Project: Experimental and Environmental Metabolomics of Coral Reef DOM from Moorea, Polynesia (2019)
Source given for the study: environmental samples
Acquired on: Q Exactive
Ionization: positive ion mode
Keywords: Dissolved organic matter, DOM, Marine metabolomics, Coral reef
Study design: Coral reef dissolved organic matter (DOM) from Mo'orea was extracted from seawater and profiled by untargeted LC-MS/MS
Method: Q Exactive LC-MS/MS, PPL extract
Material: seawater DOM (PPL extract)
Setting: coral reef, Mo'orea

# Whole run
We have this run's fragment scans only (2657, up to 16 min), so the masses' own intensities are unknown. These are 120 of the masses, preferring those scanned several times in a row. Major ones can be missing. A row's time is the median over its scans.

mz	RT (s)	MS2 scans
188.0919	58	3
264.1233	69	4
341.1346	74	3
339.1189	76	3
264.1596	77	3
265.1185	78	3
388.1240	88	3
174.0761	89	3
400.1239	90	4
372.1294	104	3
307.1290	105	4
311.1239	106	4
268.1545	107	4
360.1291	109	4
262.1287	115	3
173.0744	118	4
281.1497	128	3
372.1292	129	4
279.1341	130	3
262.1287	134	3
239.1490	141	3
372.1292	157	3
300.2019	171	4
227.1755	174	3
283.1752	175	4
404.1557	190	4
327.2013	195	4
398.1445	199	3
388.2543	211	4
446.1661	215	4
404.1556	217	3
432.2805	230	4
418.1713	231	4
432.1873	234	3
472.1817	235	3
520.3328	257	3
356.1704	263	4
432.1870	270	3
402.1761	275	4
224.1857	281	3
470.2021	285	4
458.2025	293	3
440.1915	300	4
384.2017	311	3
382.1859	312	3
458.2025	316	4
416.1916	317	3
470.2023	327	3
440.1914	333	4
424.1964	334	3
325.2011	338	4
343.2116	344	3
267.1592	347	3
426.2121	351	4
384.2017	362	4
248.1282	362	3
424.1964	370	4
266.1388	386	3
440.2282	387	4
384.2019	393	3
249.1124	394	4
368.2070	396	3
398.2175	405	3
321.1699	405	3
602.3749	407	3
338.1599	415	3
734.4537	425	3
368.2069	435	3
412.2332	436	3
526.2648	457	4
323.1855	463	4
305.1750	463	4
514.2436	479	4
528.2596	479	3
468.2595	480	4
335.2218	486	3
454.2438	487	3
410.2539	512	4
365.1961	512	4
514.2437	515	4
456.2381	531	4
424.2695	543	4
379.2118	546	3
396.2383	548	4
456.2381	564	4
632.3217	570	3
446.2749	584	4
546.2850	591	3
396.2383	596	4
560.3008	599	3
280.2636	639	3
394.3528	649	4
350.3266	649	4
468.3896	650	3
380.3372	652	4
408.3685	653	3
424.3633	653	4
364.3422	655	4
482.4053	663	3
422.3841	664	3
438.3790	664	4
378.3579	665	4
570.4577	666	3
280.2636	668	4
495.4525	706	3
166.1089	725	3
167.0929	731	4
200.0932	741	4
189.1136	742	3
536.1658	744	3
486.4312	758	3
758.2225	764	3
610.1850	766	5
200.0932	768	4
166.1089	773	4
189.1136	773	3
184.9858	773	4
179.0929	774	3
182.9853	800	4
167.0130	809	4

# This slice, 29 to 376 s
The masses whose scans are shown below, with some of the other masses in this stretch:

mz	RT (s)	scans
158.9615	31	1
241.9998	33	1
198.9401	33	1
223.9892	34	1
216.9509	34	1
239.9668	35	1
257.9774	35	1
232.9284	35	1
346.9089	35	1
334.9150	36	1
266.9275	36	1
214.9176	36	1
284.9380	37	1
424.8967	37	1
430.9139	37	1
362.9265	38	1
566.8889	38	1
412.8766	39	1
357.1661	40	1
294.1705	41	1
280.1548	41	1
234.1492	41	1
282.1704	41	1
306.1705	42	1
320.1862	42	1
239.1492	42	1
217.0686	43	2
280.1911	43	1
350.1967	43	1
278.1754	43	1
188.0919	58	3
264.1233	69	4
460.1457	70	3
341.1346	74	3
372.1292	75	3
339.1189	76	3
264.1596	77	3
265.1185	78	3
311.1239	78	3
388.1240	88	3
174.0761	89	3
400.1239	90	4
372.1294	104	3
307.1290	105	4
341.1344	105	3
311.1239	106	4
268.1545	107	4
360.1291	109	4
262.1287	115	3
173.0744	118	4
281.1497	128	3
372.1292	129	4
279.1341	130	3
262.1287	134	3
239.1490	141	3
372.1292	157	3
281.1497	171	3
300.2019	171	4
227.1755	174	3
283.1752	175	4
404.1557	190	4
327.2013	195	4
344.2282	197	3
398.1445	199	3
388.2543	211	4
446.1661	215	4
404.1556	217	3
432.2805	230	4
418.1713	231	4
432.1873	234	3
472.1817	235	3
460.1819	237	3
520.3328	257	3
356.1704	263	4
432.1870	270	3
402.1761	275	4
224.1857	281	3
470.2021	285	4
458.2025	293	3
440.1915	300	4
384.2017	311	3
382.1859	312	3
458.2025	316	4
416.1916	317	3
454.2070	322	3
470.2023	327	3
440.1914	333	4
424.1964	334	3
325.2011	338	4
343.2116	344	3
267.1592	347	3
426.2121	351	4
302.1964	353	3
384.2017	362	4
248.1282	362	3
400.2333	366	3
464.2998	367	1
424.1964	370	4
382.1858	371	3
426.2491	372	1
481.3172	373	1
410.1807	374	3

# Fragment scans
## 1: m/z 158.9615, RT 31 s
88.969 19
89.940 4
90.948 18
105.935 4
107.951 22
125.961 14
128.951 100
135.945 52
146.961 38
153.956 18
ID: Likely salt cluster ion.

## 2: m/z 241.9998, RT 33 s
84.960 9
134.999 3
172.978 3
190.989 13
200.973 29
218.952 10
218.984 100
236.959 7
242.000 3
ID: Likely inorganic or metal-containing ion.

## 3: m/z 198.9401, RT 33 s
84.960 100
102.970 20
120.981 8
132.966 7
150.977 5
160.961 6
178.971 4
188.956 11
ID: Likely inorganic or metal-containing ion.

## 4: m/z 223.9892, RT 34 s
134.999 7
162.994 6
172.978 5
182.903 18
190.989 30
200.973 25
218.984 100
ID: Likely metal adduct ion.

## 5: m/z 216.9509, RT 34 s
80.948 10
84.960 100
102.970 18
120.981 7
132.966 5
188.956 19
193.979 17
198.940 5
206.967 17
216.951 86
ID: Likely inorganic or metal-containing ion.

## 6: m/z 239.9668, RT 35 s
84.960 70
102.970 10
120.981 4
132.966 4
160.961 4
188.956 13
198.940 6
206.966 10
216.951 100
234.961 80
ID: Likely inorganic or metal-containing ion.

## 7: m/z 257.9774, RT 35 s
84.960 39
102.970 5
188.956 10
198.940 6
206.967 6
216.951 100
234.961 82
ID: Likely inorganic or metal-containing ion.

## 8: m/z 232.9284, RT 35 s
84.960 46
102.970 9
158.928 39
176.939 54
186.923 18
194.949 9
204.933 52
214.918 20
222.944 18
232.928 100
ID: Likely inorganic or metal-containing ion.

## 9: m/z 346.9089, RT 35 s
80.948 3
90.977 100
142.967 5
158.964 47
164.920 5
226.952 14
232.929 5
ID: Likely inorganic or metal-containing ion.

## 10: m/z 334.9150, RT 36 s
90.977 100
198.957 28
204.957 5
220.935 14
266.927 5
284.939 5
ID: Likely inorganic or metal-containing ion.

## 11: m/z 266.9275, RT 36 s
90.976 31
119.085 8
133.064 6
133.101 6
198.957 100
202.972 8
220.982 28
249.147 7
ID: Likely inorganic or metal-containing ion.

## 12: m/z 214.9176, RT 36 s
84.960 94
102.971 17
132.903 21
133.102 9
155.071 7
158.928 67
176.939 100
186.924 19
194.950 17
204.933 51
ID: Likely inorganic or metal-containing ion.

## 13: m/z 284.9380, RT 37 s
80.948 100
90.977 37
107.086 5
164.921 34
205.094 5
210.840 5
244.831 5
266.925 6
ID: Likely inorganic or metal-containing ion.

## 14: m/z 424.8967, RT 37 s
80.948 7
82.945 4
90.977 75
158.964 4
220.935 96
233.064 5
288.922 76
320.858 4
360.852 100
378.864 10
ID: Likely inorganic or metal-containing ion.

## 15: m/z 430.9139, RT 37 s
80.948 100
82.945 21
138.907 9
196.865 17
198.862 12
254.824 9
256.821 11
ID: Likely salt cluster ion.

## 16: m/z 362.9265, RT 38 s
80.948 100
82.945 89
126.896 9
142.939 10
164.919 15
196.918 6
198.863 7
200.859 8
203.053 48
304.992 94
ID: Likely salt cluster ion.

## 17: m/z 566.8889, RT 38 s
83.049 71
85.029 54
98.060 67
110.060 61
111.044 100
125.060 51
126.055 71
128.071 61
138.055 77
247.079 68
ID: Likely salt cluster ion. This scan alone may not settle the call.

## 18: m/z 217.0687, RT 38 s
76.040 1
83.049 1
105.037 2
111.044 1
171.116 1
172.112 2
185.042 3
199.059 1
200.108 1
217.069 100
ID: Tentative composition C7H14NaO6+. This scan alone may not settle the call.

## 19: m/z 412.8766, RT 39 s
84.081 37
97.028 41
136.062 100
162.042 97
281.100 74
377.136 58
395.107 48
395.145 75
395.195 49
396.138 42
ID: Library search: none. Formula: undetermined. Small ions: 162.042 C6H4N5O+, 136.062 C5H6N5+, 97.028 C5H5O2+, 84.081 C5H10N+. Possible markers: 136.062 (protonated adenine), 84.081 (lysine or pipecolate immonium).

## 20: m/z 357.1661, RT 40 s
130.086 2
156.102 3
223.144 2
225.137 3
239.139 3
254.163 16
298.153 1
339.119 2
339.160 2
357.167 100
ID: Tentative composition C16H25N2O7+. Another ion of the same compound would help confirm this.
Assigned peaks:
  130.086 C6H12NO2+
  156.102 C8H14NO2+
  223.144 C12H19N2O2+
  225.137 C12H19NO3+•
  239.139 C12H19N2O3+
  254.163 C13H22N2O3+•
  357.167 C16H25N2O7+ (precursor)

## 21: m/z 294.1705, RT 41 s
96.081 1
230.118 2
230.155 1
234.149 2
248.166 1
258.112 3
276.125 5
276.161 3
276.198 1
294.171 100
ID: Composition C16H24NO4+; not identified further. This scan alone may not settle the call.

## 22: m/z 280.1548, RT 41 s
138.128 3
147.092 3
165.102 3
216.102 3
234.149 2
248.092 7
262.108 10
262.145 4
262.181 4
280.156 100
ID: Composition C15H22NO4+; not identified further. This scan alone may not settle the call.

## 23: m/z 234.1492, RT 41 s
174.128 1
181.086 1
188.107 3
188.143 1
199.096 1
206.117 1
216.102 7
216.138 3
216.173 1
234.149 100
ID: Composition C14H20NO2+; not identified further.
Assigned peaks:
  174.128 C12H16N+
  188.107 C12H14NO+
  188.143 C13H18N+
  206.117 C12H16NO2+
  216.138 C14H18NO+
  234.149 C14H20NO2+ (precursor)

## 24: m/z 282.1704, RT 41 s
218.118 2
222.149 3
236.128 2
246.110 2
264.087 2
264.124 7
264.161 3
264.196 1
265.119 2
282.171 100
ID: Tentative composition C15H24NO4+.

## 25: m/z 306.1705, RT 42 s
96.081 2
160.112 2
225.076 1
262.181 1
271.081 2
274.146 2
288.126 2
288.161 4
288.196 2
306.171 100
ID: Composition C17H24NO4+; not identified further. This scan alone may not settle the call.

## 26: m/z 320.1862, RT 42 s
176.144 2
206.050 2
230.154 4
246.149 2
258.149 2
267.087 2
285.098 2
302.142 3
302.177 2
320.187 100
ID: Tentative composition C18H26NO4+. This scan alone may not settle the call.
Assigned peaks:
  176.144 C12H18N+
  230.154 C15H20NO+
  246.149 C15H20NO2+
  258.149 C16H20NO2+
  320.187 C18H26NO4+ (precursor)

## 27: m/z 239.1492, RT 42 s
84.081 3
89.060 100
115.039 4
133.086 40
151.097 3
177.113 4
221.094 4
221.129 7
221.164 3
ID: [M+H]+ of C10H22O6, probably pentaethylene glycol, OCCOCCOCCOCCOCCO.
Structure candidates for C10H22O6 [M+H]+, most likely first:
  pentaethylene glycol, OCCOCCOCCOCCOCCO 84%
  other 16%
Assigned peaks:
  89.060 C4H9O2+
  133.086 C6H13O3+

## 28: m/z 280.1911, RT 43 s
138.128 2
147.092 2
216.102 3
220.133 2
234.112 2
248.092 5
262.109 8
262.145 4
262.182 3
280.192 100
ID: Composition C16H26NO3+; not identified further. This scan alone may not settle the call.

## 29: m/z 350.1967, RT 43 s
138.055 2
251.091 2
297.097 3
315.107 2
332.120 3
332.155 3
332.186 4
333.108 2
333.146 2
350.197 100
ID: Ion C19H28NO5+, likely [M+H]+ of C19H27NO5; structure open. This scan alone may not settle the call.
Assigned peaks:
  138.055 C7H8NO2+
  251.091 C13H15O5+
  332.186 C19H26NO4+
  350.197 C19H28NO5+ (precursor)

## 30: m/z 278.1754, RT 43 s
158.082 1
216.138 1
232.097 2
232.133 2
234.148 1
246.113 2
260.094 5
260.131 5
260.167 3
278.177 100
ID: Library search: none. Formula: undetermined. Precursor loses C2H6O to 232.133.

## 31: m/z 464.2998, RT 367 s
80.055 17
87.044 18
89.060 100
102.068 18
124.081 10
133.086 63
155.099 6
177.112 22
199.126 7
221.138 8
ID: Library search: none. Ranked ion formulas (unconfirmed): C26H42NO6+, score 0.10. Small ions: 133.086 C6H13O3+, 89.060 C4H9O2+, 87.044 C4H7O2+. Possible markers: 133.086 (polyethylene glycol unit), 89.060 (polyethylene glycol unit).

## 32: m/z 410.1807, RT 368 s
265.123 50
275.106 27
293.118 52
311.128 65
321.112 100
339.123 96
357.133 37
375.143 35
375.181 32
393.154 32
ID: Ion C20H28NO8+, likely [M+NH4]+ of C20H24O8; structure open.
Assigned peaks:
  265.123 C18H17O2+
  275.106 C19H15O2+
  293.118 C19H17O3+
  311.128 C19H19O4+
  321.112 C20H17O4+
  339.123 C20H19O5+
  357.133 C20H21O6+
  375.143 C20H23O7+
  393.154 C20H25O8+

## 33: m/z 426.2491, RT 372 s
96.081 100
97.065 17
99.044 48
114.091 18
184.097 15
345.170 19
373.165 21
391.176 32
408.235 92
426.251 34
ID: Tentative composition C22H36NO7+. This scan alone may not settle the call.
Assigned peaks:
  96.081 C6H10N+
  97.065 C6H9O+
  99.044 C5H7O2+
  114.091 C6H12NO+
  184.097 C9H14NO3+
  345.170 C20H25O5+
  426.251 C22H36NO7+ (precursor)

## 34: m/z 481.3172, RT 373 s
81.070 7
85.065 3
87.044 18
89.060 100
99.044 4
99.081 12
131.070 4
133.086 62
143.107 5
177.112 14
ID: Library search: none. Ranked ion formulas (unconfirmed): C27H45O7+, score 0.18. Small ions: 143.107 C8H15O2+, 133.086 C6H13O3+, 99.081 C6H11O+, 89.060 C4H9O2+, 87.044 C4H7O2+, 81.070 C6H9+. Possible markers: 133.086 (polyethylene glycol unit), 89.060 (polyethylene glycol unit).

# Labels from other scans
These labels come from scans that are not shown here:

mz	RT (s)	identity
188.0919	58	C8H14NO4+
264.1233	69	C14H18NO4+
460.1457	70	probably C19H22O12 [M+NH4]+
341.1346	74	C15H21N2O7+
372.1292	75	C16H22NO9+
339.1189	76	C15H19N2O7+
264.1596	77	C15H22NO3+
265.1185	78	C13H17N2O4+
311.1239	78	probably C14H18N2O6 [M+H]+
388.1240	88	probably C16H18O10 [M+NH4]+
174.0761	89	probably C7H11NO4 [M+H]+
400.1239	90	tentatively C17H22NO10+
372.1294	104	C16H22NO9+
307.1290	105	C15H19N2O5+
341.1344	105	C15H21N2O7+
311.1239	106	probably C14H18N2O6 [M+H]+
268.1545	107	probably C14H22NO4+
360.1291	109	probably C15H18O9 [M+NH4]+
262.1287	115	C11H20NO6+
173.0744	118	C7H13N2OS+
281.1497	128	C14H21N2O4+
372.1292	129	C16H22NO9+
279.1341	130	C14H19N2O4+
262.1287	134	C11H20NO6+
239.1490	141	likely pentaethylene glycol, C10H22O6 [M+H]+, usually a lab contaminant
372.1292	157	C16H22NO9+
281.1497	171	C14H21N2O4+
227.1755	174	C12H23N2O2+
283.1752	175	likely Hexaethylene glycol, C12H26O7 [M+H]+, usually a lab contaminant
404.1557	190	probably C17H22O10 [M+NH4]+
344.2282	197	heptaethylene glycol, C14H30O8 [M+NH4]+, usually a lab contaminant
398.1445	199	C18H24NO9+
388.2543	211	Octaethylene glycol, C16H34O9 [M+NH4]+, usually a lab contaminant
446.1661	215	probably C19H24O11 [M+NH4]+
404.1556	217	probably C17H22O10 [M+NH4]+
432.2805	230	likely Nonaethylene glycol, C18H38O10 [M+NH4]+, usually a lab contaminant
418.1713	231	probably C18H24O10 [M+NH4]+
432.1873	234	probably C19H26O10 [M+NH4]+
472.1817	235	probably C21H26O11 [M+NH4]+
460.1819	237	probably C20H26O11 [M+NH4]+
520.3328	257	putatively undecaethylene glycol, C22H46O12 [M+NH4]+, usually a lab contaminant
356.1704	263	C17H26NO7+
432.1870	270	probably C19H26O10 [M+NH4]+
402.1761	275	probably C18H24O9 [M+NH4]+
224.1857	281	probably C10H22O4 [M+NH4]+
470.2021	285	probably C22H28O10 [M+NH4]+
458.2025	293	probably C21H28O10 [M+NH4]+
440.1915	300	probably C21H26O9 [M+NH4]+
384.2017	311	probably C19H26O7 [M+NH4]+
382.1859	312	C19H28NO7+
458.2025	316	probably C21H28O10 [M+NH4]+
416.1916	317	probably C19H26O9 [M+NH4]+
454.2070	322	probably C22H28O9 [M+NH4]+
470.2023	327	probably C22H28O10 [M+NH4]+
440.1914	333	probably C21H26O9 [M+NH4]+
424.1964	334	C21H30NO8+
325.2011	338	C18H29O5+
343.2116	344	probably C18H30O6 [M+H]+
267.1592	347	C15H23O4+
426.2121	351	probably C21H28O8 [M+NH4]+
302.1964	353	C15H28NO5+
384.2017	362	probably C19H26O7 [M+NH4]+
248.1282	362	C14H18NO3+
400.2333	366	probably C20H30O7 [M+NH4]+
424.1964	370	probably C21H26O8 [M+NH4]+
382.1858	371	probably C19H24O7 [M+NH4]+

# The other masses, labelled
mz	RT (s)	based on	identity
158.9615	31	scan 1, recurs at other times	probably a salt cluster ion (perhaps background, or a peak's tail)
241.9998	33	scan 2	probably an inorganic or metal-containing ion
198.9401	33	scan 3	probably an inorganic or metal-containing ion
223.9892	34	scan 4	probably a metal adduct ion
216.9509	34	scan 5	probably an inorganic or metal-containing ion
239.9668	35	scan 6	probably an inorganic or metal-containing ion
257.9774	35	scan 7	probably an inorganic or metal-containing ion
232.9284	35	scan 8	probably an inorganic or metal-containing ion
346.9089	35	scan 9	probably an inorganic or metal-containing ion
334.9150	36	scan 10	probably an inorganic or metal-containing ion
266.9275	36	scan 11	probably an inorganic or metal-containing ion
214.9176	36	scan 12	probably an inorganic or metal-containing ion
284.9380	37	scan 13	probably an inorganic or metal-containing ion
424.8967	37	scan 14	probably an inorganic or metal-containing ion
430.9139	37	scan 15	probably a salt cluster ion
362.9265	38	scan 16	probably a salt cluster ion
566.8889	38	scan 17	probably a salt cluster ion
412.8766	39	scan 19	unassigned
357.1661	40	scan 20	tentatively C16H25N2O7+
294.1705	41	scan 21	probably C16H24NO4+
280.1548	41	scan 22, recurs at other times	probably C15H22NO4+ (perhaps background, or a peak's tail)
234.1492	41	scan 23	C14H20NO2+
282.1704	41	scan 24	tentatively C15H24NO4+
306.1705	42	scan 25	probably C17H24NO4+
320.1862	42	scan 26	tentatively C18H26NO4+
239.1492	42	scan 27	likely pentaethylene glycol, C10H22O6 [M+H]+, usually a lab contaminant
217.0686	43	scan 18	tentatively C7H14NaO6+
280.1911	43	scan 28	probably C16H26NO3+
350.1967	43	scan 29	probably C19H27NO5 [M+H]+
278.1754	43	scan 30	unassigned
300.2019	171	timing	probably [M+NH4]+ of the molecule that gives 283.1752 (likely Hexaethylene glycol), usually a lab contaminant
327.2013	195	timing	probably [M+H]+ of the molecule that gives 344.2282 (heptaethylene glycol), usually a lab contaminant
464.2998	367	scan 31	unassigned
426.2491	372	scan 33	tentatively C22H36NO7+
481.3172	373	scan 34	unassigned
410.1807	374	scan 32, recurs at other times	probably C20H24O8 [M+NH4]+ (perhaps background, or a peak's tail)

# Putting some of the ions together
- At 175 s, 2 masses probably come from one molecule, likely Hexaethylene glycol (C12H26O7), usually a lab contaminant: 283.1752 [M+H]+ and 300.2019 [M+NH4]+.
- At 197 s, 2 masses probably come from one molecule, heptaethylene glycol (C14H30O8), usually a lab contaminant: 344.2282 [M+NH4]+ and 327.2013 [M+H]+.